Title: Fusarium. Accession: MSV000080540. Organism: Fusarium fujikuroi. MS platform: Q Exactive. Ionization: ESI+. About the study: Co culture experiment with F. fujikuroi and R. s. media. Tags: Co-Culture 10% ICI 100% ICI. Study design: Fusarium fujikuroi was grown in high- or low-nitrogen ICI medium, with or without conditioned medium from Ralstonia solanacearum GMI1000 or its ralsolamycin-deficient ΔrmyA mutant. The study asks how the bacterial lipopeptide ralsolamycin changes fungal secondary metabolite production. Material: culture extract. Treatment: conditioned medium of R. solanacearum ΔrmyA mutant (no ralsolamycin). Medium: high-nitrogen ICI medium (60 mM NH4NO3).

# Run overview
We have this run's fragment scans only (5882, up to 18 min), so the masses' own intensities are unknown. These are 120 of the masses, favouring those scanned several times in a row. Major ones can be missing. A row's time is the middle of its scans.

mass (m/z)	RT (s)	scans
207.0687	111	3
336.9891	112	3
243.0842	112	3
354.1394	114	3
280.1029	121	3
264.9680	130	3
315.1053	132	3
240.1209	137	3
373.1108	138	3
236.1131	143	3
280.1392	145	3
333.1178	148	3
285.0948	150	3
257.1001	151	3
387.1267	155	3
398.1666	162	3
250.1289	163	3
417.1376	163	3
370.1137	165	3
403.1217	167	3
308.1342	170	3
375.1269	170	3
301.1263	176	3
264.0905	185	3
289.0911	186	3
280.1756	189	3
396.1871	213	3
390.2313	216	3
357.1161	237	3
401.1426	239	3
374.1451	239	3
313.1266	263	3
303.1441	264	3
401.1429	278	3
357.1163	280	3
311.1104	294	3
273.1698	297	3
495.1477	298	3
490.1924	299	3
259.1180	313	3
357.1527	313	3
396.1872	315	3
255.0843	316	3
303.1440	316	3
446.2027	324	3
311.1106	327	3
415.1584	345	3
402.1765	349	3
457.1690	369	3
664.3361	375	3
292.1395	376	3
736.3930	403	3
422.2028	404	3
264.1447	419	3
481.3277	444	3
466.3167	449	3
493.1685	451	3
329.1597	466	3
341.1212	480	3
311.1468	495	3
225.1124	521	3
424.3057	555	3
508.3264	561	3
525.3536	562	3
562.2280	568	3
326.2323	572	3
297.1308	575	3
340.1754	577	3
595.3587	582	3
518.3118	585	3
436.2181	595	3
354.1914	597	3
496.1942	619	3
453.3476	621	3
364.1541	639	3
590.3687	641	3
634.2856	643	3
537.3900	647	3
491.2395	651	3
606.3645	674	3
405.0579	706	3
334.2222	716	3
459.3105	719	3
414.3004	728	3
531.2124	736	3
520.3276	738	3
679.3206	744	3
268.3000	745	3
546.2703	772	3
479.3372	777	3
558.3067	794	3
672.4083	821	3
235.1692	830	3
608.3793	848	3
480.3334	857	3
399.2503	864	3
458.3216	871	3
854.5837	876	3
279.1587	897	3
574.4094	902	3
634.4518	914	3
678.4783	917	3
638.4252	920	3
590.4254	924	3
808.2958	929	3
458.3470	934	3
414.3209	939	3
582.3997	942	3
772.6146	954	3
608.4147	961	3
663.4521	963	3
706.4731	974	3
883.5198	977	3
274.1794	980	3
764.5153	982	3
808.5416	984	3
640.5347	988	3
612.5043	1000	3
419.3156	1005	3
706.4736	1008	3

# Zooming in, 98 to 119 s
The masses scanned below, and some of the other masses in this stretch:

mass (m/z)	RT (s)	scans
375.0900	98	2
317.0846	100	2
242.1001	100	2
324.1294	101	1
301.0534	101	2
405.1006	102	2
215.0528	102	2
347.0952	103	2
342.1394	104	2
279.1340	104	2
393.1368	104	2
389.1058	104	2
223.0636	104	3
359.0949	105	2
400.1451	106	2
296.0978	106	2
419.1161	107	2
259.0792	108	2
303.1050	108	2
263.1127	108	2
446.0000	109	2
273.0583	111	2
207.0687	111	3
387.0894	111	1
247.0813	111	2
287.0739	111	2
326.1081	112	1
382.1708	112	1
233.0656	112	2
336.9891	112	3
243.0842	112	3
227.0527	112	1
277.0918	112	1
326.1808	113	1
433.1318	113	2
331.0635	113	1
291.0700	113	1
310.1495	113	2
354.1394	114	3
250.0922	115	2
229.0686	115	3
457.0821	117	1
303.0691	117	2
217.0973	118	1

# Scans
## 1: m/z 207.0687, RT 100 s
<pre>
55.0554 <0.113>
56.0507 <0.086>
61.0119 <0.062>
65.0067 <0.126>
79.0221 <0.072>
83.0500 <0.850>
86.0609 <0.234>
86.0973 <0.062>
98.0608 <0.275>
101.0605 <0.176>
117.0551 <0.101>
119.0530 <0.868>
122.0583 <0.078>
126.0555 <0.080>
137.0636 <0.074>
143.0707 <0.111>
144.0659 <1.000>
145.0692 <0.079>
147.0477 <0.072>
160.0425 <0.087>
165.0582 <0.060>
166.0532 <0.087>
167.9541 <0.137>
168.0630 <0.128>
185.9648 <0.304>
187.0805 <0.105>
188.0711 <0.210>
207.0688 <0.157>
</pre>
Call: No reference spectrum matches. No formula scored well. Low-mass fragments fit 144.0659 C6H10NO3+, 117.0551 C5H9O3+, 101.0605 C5H9O2+, 83.0500 C5H7O+, 55.0554 C4H7+.

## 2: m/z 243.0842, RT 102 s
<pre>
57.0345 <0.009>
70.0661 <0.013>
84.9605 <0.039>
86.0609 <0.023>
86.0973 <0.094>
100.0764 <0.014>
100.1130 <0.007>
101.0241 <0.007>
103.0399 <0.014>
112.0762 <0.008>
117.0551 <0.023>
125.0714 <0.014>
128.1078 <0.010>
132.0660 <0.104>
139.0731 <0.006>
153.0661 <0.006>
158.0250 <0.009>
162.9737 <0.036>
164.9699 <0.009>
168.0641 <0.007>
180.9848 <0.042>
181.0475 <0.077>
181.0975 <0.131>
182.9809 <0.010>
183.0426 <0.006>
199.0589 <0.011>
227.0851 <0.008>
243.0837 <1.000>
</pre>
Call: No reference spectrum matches. No formula scored well. Low-mass fragments fit 132.0660 C5H10NO3+, 117.0551 C5H9O3+, 103.0399 C4H7O3+, 101.0241 C4H5O3+, 100.0764 C5H10NO+, 86.0609 C4H8NO+, 57.0345 C3H5O+.

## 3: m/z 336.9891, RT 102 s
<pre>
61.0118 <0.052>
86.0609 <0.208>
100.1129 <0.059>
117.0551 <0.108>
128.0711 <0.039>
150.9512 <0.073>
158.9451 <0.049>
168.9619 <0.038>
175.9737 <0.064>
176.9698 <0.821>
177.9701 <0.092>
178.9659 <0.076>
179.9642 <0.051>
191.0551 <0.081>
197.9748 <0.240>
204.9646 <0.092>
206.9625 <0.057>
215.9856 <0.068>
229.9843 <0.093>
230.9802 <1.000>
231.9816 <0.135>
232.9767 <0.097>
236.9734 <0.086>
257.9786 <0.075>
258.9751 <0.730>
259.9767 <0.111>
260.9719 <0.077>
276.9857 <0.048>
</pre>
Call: Reads as inorganic or metal-containing ion. Estimated probability 0.80.

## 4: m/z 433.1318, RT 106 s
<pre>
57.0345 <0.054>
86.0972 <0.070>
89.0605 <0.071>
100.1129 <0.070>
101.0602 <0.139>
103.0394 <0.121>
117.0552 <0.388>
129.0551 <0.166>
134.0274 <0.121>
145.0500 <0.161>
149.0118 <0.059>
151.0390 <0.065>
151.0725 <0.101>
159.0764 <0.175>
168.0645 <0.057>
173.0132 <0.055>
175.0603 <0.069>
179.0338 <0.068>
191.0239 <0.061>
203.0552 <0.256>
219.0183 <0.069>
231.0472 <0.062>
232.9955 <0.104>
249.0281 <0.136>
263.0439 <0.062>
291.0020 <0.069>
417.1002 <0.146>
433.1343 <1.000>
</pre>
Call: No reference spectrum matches. No formula scored well. Low-mass fragments fit 159.0764 C6H11N2O3+, 117.0552 C5H9O3+, 103.0394 C4H7O3+, 100.1129 C6H14N+, 89.0605 C4H9O2+, 86.0972 C5H12N+, 57.0345 C3H5O+.

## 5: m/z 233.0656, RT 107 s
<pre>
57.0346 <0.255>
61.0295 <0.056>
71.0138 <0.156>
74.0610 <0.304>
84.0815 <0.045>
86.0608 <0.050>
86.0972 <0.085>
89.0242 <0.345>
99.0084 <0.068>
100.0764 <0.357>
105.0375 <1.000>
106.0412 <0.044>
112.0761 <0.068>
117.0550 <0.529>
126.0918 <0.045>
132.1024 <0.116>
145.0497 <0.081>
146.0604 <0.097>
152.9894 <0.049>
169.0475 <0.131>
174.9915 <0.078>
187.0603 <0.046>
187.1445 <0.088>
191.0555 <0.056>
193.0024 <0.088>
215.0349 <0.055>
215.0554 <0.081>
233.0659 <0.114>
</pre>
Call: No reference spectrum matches. No formula scored well. Mass differences fit C6H10O5 to 71.0138, C6H8O6 to 57.0346. Low-mass fragments fit 117.0550 C5H9O3+, 99.0084 C4H3O3+, 89.0242 C3H5O3+, 74.0610 C3H8NO+, 71.0138 C3H3O2+, 61.0295 C2H5O2+, 57.0346 C3H5O+.

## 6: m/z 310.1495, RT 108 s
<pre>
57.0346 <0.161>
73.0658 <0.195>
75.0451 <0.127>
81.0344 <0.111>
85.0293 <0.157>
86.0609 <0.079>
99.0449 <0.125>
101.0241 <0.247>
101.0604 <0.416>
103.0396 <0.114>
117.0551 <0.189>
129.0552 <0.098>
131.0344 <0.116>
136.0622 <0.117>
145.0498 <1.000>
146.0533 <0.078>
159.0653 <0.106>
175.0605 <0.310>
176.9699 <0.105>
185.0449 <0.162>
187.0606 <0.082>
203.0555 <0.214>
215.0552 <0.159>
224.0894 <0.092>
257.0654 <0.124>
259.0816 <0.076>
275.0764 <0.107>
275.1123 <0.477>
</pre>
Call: Ion C12H24NO8+, likely [M+NH4]+ of C12H20O8; structure open. Estimated probability 0.76.
Peak formulas, by exact mass: 57.0346 = C3H5O+ | 73.0658 = C4H9O+ | 75.0451 = C3H7O2+ | 81.0344 = C5H5O+ | 85.0293 = C4H5O2+ | 99.0449 = C5H7O2+ | 101.0241 = C4H5O3+ | 101.0604 = C5H9O2+ | 103.0396 = C4H7O3+ | 117.0551 = C5H9O3+ | 129.0552 = C6H9O3+ | 131.0344 = C5H7O4+ | 145.0498 = C6H9O4+ | 159.0653 = C7H11O4+ | 175.0605 = C7H11O5+ | 215.0552 = C9H11O6+ | 275.1123 = C12H19O7+

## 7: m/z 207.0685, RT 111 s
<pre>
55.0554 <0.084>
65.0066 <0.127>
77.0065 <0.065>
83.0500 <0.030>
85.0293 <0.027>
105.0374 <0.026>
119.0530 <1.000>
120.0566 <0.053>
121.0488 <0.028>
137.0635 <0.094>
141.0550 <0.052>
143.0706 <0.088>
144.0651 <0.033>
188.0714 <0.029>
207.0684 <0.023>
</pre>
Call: Tentative composition C8H15O4S+. Estimated probability 0.54.
Peak formulas, by exact mass: 55.0554 = C4H7+ | 65.0066 = CH5OS+ | 77.0065 = C2H5OS+ | 119.0530 = C5H11OS+ | 137.0635 = C5H13O2S+ | 141.0550 = C7H9O3+ | 207.0684 = C8H15O4S+ (precursor)

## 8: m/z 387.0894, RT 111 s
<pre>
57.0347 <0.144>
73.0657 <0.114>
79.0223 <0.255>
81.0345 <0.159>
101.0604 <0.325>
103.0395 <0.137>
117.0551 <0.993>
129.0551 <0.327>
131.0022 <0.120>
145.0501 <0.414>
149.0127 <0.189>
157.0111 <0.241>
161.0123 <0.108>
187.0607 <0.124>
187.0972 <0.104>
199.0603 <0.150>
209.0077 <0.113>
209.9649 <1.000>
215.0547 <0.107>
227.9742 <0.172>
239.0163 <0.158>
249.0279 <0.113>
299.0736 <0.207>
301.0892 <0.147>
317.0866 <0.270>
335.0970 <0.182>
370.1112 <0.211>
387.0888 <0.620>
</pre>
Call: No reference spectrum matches. No formula scored well. Mass differences fit C3H2O3 to 301.0892. Low-mass fragments fit 117.0551 C5H9O3+, 103.0395 C4H7O3+, 81.0345 C5H5O+, 73.0657 C4H9O+, 57.0347 C3H5O+.

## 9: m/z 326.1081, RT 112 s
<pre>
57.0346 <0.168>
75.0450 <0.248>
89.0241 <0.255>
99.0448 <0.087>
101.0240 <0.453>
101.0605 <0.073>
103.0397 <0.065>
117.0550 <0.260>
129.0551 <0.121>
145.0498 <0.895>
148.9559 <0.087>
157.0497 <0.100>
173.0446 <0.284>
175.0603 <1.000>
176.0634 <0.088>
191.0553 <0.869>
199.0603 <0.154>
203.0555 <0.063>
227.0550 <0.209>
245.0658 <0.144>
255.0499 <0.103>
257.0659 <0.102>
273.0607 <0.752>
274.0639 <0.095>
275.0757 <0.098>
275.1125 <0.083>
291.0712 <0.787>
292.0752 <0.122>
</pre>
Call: Ion C11H20NO10+, likely [M+NH4]+ of C11H16O10; structure open. Estimated probability 0.81.
Peak formulas, by exact mass: 57.0346 = C3H5O+ | 75.0450 = C3H7O2+ | 89.0241 = C3H5O3+ | 99.0448 = C5H7O2+ | 101.0240 = C4H5O3+ | 101.0605 = C5H9O2+ | 103.0397 = C4H7O3+ | 117.0550 = C5H9O3+ | 129.0551 = C6H9O3+ | 145.0498 = C6H9O4+ | 157.0497 = C7H9O4+ | 173.0446 = C7H9O5+ | 175.0603 = C7H11O5+ | 191.0553 = C7H11O6+ | 199.0603 = C9H11O5+ | 203.0555 = C8H11O6+ | 227.0550 = C10H11O6+ | 245.0658 = C10H13O7+ | 255.0499 = C11H11O7+ | 273.0607 = C11H13O8+ | 291.0712 = C11H15O9+

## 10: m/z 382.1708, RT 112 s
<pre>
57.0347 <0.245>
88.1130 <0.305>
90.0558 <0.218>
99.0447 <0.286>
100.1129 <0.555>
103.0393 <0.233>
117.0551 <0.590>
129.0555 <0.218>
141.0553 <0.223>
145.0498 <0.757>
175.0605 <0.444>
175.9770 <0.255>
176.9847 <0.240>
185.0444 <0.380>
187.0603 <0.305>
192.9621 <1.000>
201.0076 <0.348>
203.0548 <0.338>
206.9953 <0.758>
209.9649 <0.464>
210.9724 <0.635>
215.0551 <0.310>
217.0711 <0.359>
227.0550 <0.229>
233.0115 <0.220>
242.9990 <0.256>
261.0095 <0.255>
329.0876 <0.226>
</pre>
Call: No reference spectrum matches. No formula scored well. Low-mass fragments fit 129.0555 C6H9O3+, 117.0551 C5H9O3+, 103.0393 C4H7O3+, 100.1129 C6H14N+, 90.0558 C3H8NO2+, 88.1130 C5H14N+, 57.0347 C3H5O+.

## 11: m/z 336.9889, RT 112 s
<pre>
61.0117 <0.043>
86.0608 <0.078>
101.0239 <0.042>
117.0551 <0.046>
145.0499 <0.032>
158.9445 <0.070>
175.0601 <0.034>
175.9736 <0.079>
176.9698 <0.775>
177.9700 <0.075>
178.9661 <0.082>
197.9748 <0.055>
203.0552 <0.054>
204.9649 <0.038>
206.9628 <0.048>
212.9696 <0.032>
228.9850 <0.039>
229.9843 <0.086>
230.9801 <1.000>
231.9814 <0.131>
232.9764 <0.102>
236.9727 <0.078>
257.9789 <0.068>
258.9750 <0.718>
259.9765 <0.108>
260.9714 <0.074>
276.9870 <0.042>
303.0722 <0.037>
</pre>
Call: Reads as inorganic or metal-containing ion. Estimated probability 0.80.

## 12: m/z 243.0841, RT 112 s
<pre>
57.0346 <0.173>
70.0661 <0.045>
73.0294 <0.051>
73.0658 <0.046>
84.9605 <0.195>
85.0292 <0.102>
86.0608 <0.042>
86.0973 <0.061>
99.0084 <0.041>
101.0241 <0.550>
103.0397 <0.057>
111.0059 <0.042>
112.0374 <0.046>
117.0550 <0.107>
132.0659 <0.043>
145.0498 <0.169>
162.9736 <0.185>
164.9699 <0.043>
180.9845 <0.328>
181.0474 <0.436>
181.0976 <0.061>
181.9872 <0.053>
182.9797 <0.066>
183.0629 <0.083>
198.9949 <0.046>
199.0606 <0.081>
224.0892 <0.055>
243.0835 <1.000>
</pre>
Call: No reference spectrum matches. No formula scored well. Mass differences fit C2H4O2 to 183.0629. Low-mass fragments fit 132.0659 C5H10NO3+, 117.0550 C5H9O3+, 103.0397 C4H7O3+, 101.0241 C4H5O3+, 86.0608 C4H8NO+, 85.0292 C4H5O2+, 73.0658 C4H9O+, 73.0294 C3H5O2+, 57.0346 C3H5O+.

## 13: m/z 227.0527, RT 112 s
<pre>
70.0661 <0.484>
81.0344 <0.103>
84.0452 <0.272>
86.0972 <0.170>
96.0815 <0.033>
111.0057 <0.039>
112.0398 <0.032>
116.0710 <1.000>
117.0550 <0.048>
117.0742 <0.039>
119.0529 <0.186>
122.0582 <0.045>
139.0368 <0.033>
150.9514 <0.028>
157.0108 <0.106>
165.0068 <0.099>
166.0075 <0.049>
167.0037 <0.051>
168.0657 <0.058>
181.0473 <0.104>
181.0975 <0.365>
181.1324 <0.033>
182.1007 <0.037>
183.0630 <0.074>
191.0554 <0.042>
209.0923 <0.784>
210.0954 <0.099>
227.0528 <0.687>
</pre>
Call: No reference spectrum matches. No formula scored well. Mass differences fit CH2O2 to 181.0473. Low-mass fragments fit 81.0344 C5H5O+.

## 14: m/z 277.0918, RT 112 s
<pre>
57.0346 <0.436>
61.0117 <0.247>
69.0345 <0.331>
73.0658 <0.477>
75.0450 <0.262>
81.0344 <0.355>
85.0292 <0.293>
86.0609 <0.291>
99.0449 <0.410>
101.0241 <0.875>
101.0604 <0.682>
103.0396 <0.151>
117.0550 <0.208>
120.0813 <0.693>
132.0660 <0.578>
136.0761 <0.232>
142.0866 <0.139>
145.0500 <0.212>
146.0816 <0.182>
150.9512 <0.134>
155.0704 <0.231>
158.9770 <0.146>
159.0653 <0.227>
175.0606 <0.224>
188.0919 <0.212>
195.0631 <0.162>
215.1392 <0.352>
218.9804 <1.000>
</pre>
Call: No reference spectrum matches. No formula scored well. Mass differences fit C5H8O4 to 145.0500, C6H8O6 to 101.0604. Low-mass fragments fit 146.0816 C6H12NO3+, 132.0660 C5H10NO3+, 120.0813 C8H10N+, 117.0550 C5H9O3+, 103.0396 C4H7O3+, 101.0604 C5H9O2+, 101.0241 C4H5O3+, 99.0449 C5H7O2+, 86.0609 C4H8NO+, 85.0292 C4H5O2+, 81.0344 C5H5O+, 75.0450 C3H7O2+, 73.0658 C4H9O+, 69.0345 C4H5O+, 57.0346 C3H5O+.

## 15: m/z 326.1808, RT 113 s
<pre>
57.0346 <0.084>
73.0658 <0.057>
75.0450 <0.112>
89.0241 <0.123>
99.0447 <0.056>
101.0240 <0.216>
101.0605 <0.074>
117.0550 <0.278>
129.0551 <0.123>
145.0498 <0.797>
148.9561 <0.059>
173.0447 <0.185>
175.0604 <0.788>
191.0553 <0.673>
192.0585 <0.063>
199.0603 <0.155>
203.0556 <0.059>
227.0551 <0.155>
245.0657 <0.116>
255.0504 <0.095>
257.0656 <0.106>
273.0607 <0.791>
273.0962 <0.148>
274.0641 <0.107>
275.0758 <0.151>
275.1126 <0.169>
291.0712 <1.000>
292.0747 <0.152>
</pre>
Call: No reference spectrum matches. No formula scored well. Low-mass fragments fit 117.0550 C5H9O3+, 101.0605 C5H9O2+, 101.0240 C4H5O3+, 89.0241 C3H5O3+, 75.0450 C3H7O2+, 73.0658 C4H9O+, 57.0346 C3H5O+.

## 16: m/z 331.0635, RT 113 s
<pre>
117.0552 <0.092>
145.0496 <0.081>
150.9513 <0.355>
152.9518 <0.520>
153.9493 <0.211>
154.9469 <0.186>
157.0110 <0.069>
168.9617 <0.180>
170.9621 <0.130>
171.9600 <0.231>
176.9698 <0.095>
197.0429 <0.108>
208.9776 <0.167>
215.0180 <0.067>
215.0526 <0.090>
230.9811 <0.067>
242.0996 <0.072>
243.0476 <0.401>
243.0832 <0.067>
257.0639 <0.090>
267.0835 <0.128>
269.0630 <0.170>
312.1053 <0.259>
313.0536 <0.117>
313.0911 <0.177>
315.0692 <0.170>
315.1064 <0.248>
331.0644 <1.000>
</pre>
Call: Comes out with scan 9, and the two masses fit one molecule, C11H16O10, as [M+NH4]+ there and [M+Na]+ here. The ion is then C11H16NaO10+.

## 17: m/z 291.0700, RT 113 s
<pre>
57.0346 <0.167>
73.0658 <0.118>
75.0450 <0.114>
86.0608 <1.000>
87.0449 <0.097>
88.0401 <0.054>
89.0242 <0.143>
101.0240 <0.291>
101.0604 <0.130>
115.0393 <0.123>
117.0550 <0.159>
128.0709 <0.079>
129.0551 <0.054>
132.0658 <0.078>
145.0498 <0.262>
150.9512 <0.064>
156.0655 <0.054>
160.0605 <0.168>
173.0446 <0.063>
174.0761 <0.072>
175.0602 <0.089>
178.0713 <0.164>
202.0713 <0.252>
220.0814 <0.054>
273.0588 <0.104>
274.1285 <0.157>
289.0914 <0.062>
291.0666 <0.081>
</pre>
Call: Elutes with scan 9, and together they fit one molecule, C11H16O10, as [M+NH4]+ there and [M+H-H2O]+ here. So this ion is probably C11H15O9+.

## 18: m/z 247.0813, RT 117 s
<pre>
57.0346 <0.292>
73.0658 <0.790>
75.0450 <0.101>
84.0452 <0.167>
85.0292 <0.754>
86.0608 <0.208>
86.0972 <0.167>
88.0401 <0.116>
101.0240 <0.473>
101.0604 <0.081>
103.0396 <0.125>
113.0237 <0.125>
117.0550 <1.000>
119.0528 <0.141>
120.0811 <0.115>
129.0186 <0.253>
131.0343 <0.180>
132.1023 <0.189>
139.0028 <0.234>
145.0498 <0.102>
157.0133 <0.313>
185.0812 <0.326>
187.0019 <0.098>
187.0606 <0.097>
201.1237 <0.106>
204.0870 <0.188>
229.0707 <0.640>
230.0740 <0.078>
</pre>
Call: Best formula C10H14O7 as [M+H]+; not identified further.
Peak formulas, by exact mass: 57.0346 = C3H5O+ | 73.0658 = C4H9O+ | 75.0450 = C3H7O2+ | 85.0292 = C4H5O2+ | 101.0240 = C4H5O3+ | 101.0604 = C5H9O2+ | 103.0396 = C4H7O3+ | 113.0237 = C5H5O3+ | 117.0550 = C5H9O3+ | 129.0186 = C5H5O4+ | 131.0343 = C5H7O4+ | 145.0498 = C6H9O4+ | 157.0133 = C6H5O5+ | 185.0812 = C9H13O4+ | 187.0606 = C8H11O5+ | 229.0707 = C10H13O6+

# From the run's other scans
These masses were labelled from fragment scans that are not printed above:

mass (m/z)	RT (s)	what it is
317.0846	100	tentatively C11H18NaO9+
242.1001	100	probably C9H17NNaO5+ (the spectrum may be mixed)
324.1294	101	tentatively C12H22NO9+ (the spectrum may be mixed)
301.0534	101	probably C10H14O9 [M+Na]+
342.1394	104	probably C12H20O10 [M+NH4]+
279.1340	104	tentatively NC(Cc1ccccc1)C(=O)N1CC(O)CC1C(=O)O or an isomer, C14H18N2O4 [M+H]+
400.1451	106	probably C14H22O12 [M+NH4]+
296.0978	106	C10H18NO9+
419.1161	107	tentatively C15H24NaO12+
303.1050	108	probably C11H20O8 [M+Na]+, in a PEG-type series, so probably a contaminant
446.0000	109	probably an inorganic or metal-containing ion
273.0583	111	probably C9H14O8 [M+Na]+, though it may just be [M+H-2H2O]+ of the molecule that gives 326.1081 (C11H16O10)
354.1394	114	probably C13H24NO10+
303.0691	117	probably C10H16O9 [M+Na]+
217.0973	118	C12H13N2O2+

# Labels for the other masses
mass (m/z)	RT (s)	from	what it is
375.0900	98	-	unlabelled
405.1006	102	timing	probably [M+Na]+ of the molecule that gives 400.1451 (C14H22O12)
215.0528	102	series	probably an ethoxylated polymer, in a series 44.026 Da apart in neutral mass
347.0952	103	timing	probably [M+Na]+ of the molecule that gives 342.1394 (C12H20O10)
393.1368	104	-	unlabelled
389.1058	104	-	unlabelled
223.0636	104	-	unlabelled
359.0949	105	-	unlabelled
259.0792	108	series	probably an ethoxylated polymer, in a series 44.026 Da apart in neutral mass
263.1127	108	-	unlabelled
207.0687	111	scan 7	tentatively C8H15O4S+
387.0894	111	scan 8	unlabelled
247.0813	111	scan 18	probably C10H14O7 [M+H]+
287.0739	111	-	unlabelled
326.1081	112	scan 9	probably C11H16O10 [M+NH4]+
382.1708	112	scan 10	unlabelled
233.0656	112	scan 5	unlabelled
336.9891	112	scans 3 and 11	probably an inorganic or metal-containing ion
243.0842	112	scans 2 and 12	unlabelled
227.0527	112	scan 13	unlabelled
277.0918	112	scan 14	unlabelled
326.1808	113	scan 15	unlabelled
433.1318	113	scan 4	unlabelled
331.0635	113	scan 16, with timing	probably [M+Na]+ of the molecule that gives 326.1081 (C11H16O10)
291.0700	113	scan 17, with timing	probably [M+H-H2O]+ of the molecule that gives 326.1081 (C11H16O10)
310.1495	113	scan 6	probably C12H20O8 [M+NH4]+
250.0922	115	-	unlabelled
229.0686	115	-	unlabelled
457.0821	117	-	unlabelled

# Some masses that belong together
- At 104 s, 2 masses probably come from one molecule, C12H20O10: 342.1394 [M+NH4]+ and 347.0952 [M+Na]+.
- At 106 s, 2 masses probably come from one molecule, C14H22O12: 400.1451 [M+NH4]+ and 405.1006 [M+Na]+.
- At 112 s, 3 masses probably come from one molecule, C11H16O10: 326.1081 [M+NH4]+, 331.0635 [M+Na]+ and 291.0700 [M+H-H2O]+.